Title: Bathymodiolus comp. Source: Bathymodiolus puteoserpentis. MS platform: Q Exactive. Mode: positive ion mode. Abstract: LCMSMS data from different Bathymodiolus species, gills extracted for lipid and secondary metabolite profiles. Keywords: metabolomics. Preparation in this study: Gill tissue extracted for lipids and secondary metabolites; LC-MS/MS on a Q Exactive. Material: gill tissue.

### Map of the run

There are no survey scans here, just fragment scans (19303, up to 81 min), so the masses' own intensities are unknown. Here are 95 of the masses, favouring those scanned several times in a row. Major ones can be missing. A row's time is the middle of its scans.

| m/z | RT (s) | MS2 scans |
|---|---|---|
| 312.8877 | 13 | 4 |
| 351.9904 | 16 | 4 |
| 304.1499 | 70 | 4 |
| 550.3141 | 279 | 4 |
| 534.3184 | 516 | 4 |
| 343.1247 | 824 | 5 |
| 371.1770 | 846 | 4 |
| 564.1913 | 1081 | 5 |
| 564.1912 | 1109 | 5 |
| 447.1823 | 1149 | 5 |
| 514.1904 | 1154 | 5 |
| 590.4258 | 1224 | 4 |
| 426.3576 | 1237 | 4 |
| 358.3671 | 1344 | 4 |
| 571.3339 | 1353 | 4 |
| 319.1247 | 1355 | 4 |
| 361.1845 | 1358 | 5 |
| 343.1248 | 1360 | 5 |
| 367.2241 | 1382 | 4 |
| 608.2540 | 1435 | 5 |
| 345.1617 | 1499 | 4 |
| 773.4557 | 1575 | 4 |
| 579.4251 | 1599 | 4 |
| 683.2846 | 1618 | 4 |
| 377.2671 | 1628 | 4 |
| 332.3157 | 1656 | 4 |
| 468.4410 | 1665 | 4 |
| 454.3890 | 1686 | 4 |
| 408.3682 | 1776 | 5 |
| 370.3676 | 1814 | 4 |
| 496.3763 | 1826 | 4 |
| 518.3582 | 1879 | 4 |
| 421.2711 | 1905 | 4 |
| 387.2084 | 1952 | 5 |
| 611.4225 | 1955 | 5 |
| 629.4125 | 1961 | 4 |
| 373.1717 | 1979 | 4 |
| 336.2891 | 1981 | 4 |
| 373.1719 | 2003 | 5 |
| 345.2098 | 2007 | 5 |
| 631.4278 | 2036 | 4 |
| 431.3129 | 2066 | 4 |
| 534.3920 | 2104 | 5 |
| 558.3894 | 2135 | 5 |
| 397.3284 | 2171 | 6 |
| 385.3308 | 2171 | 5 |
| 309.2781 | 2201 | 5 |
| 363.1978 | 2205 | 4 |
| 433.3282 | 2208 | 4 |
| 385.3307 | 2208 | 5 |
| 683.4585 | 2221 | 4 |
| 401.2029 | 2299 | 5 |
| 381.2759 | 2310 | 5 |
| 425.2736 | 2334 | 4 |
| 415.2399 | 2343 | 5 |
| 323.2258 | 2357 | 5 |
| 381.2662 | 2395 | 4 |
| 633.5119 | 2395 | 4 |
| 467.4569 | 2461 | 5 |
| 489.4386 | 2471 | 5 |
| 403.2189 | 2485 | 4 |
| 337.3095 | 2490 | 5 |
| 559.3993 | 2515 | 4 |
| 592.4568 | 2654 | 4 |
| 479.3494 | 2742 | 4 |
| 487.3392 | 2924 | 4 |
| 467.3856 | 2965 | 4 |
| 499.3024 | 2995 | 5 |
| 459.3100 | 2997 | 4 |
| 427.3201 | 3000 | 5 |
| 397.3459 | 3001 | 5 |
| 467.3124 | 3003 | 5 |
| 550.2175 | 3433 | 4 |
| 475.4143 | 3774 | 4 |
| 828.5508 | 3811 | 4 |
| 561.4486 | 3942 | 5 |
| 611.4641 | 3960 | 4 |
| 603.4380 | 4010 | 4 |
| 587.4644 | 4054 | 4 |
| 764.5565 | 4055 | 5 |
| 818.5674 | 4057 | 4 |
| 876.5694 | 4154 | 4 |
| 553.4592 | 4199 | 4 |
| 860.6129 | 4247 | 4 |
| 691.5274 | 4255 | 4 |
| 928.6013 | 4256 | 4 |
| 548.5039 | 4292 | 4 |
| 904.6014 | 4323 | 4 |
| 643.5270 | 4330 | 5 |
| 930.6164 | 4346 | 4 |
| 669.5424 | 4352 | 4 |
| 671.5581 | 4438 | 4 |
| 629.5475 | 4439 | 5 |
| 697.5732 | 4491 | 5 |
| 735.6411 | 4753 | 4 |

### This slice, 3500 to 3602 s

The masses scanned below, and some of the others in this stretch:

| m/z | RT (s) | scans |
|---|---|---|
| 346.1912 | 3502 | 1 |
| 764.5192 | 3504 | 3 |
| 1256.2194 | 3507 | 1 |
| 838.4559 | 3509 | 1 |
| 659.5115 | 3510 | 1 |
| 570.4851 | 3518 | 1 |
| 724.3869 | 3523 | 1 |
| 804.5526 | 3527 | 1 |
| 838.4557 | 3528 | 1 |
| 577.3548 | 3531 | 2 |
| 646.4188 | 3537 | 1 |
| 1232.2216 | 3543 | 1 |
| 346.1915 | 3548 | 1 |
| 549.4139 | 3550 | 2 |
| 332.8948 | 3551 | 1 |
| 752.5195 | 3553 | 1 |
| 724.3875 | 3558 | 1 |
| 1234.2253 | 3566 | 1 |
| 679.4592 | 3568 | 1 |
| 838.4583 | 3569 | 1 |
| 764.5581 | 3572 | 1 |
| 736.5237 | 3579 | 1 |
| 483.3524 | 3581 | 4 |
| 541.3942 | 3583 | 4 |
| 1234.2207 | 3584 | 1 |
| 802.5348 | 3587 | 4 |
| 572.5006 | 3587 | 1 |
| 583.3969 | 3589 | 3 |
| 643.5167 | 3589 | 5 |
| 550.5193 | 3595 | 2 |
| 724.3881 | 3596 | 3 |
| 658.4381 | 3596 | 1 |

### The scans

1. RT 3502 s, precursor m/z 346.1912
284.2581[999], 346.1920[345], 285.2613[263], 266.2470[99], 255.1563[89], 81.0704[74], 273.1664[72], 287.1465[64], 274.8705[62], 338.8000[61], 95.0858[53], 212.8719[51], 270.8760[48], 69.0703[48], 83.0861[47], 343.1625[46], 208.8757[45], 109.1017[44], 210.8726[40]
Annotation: Low-mass fragments fit 95.0858 C7H11+, 81.0704 C6H9+. Formula: undetermined. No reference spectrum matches.

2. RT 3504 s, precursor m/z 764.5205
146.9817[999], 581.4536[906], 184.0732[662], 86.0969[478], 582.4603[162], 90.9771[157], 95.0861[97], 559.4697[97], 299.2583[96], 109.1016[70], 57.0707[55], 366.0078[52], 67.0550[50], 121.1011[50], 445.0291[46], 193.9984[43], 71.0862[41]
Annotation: Tentative composition C41H76NNaO8P+.
Fragment ions: 57.0707 C4H9+; 67.0550 C5H7+; 71.0862 C5H11+; 86.0969 C5H12N+; 95.0861 C7H11+; 109.1016 C8H13+; 121.1011 C9H13+; 146.9817 C2H5NaO4P+; 193.9984 C6H6NNaO3P+; 299.2583 C18H35O3+; 559.4697 C34H64NaO4+; 581.4536 C36H62NaO4+ (C5H14NO4P lost)

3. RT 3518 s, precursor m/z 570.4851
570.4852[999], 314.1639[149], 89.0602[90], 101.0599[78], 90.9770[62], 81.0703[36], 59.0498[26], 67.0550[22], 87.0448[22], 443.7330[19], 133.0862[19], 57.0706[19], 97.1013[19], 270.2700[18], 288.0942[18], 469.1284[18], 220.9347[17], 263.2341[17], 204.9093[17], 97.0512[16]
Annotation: Low-mass fragments fit 133.0862 C6H13O3+, 101.0599 C5H9O2+, 97.1013 C7H13+, 97.0512 C3H5N4+, 89.0602 C4H9O2+, 87.0448 C4H7O2+, 81.0703 C6H9+, 59.0498 C3H7O+, 57.0706 C4H9+. Often a marker: 89.0602 (polyethylene glycol unit); isomers are possible. Formula: undetermined. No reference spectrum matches.

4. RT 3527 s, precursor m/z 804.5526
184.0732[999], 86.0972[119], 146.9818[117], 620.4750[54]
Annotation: Tentative composition C44H80NNaO8P+. Class: Glycerophospholipids.
Fragment ions: 86.0972 C5H12N+; 146.9818 C2H5NaO4P+

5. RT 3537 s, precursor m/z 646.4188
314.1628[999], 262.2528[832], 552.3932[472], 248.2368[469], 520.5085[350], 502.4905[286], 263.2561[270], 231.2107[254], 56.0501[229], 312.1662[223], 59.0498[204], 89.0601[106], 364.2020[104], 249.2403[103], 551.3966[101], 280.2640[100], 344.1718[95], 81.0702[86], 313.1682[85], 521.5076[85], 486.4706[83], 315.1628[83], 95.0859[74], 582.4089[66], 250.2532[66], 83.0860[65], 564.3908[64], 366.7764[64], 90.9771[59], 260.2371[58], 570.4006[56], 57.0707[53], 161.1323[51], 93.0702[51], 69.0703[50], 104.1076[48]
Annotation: Low-mass fragments fit 95.0859 C7H11+, 93.0702 C7H9+, 89.0601 C4H9O2+, 83.0860 C6H11+, 81.0702 C6H9+, 69.0703 C5H9+, 59.0498 C3H7O+, 56.0501 C3H6N+. Formula: undetermined. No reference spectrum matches.

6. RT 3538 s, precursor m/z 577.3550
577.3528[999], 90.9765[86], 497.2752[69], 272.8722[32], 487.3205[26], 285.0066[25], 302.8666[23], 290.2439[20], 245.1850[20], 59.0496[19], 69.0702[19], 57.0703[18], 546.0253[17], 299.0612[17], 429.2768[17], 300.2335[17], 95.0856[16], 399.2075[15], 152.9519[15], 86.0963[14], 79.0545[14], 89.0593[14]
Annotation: Low-mass fragments fit 95.0856 C7H11+, 86.0963 C5H12N+, 79.0545 C6H7+, 69.0702 C5H9+, 59.0496 C3H7O+, 57.0703 C4H9+. Often a marker: 86.0963 (leucine or isoleucine immonium); isomers are possible. Formula: undetermined. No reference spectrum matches.

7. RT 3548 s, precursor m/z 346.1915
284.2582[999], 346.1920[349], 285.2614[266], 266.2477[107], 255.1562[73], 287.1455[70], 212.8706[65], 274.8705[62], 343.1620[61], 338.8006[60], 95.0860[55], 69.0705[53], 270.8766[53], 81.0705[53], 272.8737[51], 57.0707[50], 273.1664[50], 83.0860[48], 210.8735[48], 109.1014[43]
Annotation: Low-mass fragments fit 95.0860 C7H11+, 81.0705 C6H9+, 69.0705 C5H9+. Formula: undetermined. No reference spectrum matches.

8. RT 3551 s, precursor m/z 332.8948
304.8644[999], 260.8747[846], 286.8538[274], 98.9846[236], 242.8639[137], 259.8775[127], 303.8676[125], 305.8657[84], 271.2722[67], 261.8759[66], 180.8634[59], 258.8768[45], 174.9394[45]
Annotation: Likely inorganic or metal-containing ion.

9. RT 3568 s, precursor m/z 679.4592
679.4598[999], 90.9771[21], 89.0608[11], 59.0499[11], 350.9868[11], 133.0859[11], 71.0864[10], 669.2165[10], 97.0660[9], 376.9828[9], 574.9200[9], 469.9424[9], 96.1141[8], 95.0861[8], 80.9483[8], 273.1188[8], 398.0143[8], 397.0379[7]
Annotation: Tentative composition C33H68NaO12+. Another ion of the same compound would help confirm this.

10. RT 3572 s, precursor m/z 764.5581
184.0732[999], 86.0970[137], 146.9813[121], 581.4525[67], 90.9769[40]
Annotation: Probably PC O-36:6, C44H78NO7P, as [M+H]+.
Fragment ions: 86.0970 C5H12N+; 184.0732 C5H15NO4P+

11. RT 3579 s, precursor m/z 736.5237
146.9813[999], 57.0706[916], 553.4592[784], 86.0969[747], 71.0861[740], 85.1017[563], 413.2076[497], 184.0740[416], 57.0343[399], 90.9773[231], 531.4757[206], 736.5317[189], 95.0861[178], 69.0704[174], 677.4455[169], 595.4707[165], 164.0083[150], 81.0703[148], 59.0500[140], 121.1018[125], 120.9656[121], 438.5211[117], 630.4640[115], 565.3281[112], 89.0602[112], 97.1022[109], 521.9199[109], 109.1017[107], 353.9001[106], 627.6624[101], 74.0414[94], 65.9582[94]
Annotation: Ion C40H76NNaO7P+, likely [M+Na]+ of C40H76NO7P; structure open. Class: Glycerophospholipids.
Fragment ions: 57.0343 C3H5O+; 57.0706 C4H9+; 59.0500 C3H7O+; 69.0704 C5H9+; 71.0861 C5H11+; 81.0703 C6H9+; 85.1017 C6H13+; 86.0969 C5H12N+; 95.0861 C7H11+; 97.1022 C7H13+; 109.1017 C8H13+; 121.1018 C9H13+; 146.9813 C2H5NaO4P+; 164.0083 C2H8NNaO4P+; 413.2076 C19H35NaO6P+; 531.4757 C33H64NaO3+; 565.3281 C29H51NaO7P+ (C11H25N lost); 630.4640 C36H66NNaO4P+ (C4H10O3 lost); 736.5317 precursor

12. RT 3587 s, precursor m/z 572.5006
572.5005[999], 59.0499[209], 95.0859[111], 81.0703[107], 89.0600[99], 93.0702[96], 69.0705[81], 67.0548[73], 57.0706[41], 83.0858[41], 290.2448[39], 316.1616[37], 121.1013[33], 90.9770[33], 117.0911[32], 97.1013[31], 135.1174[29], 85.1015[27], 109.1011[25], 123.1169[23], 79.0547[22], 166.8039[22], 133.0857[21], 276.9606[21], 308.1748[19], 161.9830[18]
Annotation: Ion C35H67NNaO3+, likely [M+Na]+ of C35H67NO3; structure open.
Fragment ions: 57.0706 C4H9+; 59.0499 C3H7O+; 67.0548 C5H7+; 69.0705 C5H9+; 79.0547 C6H7+; 81.0703 C6H9+; 83.0858 C6H11+; 85.1015 C6H13+; 93.0702 C7H9+; 95.0859 C7H11+; 97.1013 C7H13+; 109.1011 C8H13+; 117.0911 C6H13O2+; 121.1013 C9H13+; 123.1169 C9H15+; 135.1174 C10H15+; 572.5005 precursor

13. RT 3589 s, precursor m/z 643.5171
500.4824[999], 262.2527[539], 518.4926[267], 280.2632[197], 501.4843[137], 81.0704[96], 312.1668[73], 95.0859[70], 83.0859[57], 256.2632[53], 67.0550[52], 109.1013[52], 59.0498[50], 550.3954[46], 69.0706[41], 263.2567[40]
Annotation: Tentatively CCCCCCCCCC=CCCC=CC(O)C(COP(=O)(O)CCN)NC(=O)CCCCCCCCCCCCCCC or a related isomer (C36H71N2O5P, [M+H]+).
Fragment ions: 59.0498 C3H7O+; 67.0550 C5H7+; 69.0706 C5H9+; 81.0704 C6H9+; 83.0859 C6H11+; 95.0859 C7H11+; 109.1013 C8H13+; 256.2632 C16H34NO+; 262.2527 C18H32N+; 500.4824 C34H62NO+
Ranked candidates for C36H71N2O5P [M+H]+: CCCCCCCCCC=CCCC=CC(O)C(COP(=O)(O)CCN)NC(=O)CCCCCCCCCCCCCCC, p=28%; not listed, p=72%

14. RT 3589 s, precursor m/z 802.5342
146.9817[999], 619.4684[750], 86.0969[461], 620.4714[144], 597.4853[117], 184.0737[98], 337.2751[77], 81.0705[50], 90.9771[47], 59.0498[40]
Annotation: Tentative composition C44H78NNaO8P+. Class: Glycerophospholipids.
Fragment ions: 59.0498 C3H7O+; 81.0705 C6H9+; 86.0969 C5H12N+; 146.9817 C2H5NaO4P+; 337.2751 C21H37O3+; 619.4684 C32H69NaO7P+ (C12H9NO lost)

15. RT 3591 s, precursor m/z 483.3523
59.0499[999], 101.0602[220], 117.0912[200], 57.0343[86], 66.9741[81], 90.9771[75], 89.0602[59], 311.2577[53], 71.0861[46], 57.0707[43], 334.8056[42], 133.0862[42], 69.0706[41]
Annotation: Likely PPG (8), CC(O)COC(C)COC(C)COC(C)COC(C)COC(C)COC(C)COC(C)CO or a close isomer (C24H50O9, [M+H]+).
Fragment ions: 57.0343 C3H5O+; 57.0707 C4H9+; 59.0499 C3H7O+; 69.0706 C5H9+; 71.0861 C5H11+; 89.0602 C4H9O2+; 101.0602 C5H9O2+; 117.0912 C6H13O2+; 133.0862 C6H13O3+
Ranked candidates for C24H50O9 [M+H]+: PPG (8), CC(O)COC(C)COC(C)COC(C)COC(C)COC(C)COC(C)COC(C)CO, p=21%; CC(O)COC(C)COC(C)COC(C)COCC(C)OCC(C)OCC(C)OCC(C)O, p=13%; not listed, p=66%

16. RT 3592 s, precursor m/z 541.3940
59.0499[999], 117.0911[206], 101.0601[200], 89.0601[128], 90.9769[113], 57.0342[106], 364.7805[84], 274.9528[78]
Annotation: Likely PPG (9), CC(O)COC(C)COC(C)COC(C)COC(C)COC(C)COC(C)COC(C)COC(C)CO or a close isomer (C27H56O10, [M+H]+).
Fragment ions: 57.0342 C3H5O+; 59.0499 C3H7O+; 89.0601 C4H9O2+; 101.0601 C5H9O2+; 117.0911 C6H13O2+
Ranked candidates for C27H56O10 [M+H]+: PPG (9), CC(O)COC(C)COC(C)COC(C)COC(C)COC(C)COC(C)COC(C)COC(C)CO, p=36%; not listed, p=64%

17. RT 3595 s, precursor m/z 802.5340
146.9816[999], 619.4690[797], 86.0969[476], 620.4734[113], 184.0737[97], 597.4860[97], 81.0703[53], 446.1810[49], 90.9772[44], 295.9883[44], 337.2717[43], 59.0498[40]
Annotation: Tentative composition C44H78NNaO8P+. Class: Glycerophospholipids.
Fragment ions: 59.0498 C3H7O+; 81.0703 C6H9+; 86.0969 C5H12N+; 146.9816 C2H5NaO4P+; 337.2717 C19H38NaO3+; 619.4690 C32H69NaO7P+ (C12H9NO lost)

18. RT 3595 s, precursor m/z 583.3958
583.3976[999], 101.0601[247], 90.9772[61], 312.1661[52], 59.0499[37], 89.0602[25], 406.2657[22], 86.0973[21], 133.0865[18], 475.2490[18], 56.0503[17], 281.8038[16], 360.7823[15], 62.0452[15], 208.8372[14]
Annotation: Low-mass fragments fit 133.0865 C6H13O3+, 101.0601 C5H9O2+, 89.0602 C4H9O2+. Tentative formulas, best first: C31H55N2O8+, score 0.10. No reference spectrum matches.

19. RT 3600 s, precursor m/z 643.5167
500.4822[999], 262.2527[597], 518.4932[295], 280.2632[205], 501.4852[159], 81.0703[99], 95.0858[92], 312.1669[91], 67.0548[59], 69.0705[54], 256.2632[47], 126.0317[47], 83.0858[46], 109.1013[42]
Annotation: Tentatively CCCCCCCCCC=CCCC=CC(O)C(COP(=O)(O)CCN)NC(=O)CCCCCCCCCCCCCCC or a related isomer (C36H71N2O5P, [M+H]+). Class: Sphingolipids.
Fragment ions: 67.0548 C5H7+; 69.0705 C5H9+; 81.0703 C6H9+; 83.0858 C6H11+; 95.0858 C7H11+; 109.1013 C8H13+; 126.0317 C2H9NO3P+; 262.2527 C18H32N+; 500.4822 C34H62NO+; 518.4932 C34H64NO2+ (C2H8NO3P lost)
Ranked candidates for C36H71N2O5P [M+H]+: CCCCCCCCCC=CCCC=CC(O)C(COP(=O)(O)CCN)NC(=O)CCCCCCCCCCCCCCC, p=28%; not listed, p=72%

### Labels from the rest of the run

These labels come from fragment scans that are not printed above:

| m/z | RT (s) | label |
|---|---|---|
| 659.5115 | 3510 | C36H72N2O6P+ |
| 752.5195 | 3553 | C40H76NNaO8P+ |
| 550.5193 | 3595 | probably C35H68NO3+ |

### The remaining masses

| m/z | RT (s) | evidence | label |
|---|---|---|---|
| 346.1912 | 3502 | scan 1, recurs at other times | no label (perhaps background, or a peak's tail) |
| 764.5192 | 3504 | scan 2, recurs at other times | tentatively C41H76NNaO8P+ (perhaps background, or a peak's tail) |
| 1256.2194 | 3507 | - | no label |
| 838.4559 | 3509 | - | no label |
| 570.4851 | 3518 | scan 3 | no label |
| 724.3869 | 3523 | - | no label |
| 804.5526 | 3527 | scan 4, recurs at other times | tentatively C44H80NNaO8P+ (perhaps background, or a peak's tail) |
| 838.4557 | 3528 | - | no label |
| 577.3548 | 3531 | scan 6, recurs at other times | no label (perhaps background, or a peak's tail) |
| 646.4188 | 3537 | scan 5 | no label |
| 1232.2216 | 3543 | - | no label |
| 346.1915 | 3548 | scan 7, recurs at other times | no label (perhaps background, or a peak's tail) |
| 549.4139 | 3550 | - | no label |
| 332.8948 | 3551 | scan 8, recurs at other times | probably an inorganic or metal-containing ion (perhaps background, or a peak's tail) |
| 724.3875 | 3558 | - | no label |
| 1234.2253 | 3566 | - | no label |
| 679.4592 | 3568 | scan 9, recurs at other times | tentatively C33H68NaO12+ (perhaps background, or a peak's tail) |
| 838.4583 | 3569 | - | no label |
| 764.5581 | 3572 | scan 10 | likely PC O-36:6, C44H78NO7P [M+H]+ |
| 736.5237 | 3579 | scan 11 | probably C40H76NO7P [M+Na]+ |
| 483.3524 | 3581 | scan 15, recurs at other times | likely PPG (8) or an isomer, C24H50O9 [M+H]+, usually a lab contaminant (perhaps background, or a peak's tail) |
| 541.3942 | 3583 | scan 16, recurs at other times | likely PPG (9) or an isomer, C27H56O10 [M+H]+, usually a lab contaminant (perhaps background, or a peak's tail) |
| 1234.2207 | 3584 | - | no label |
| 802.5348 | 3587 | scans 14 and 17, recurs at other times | tentatively C44H78NNaO8P+ (perhaps background, or a peak's tail) |
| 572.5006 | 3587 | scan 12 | probably C35H67NO3 [M+Na]+ |
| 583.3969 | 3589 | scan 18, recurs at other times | no label (perhaps background, or a peak's tail) |
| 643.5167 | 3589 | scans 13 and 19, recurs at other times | tentatively CCCCCCCCCC=CCCC=CC(O)C(COP(=O)(O)CCN)NC(=O)CCCCCCCCCCCCCCC or an isomer, C36H71N2O5P [M+H]+ (perhaps background, or a peak's tail) |
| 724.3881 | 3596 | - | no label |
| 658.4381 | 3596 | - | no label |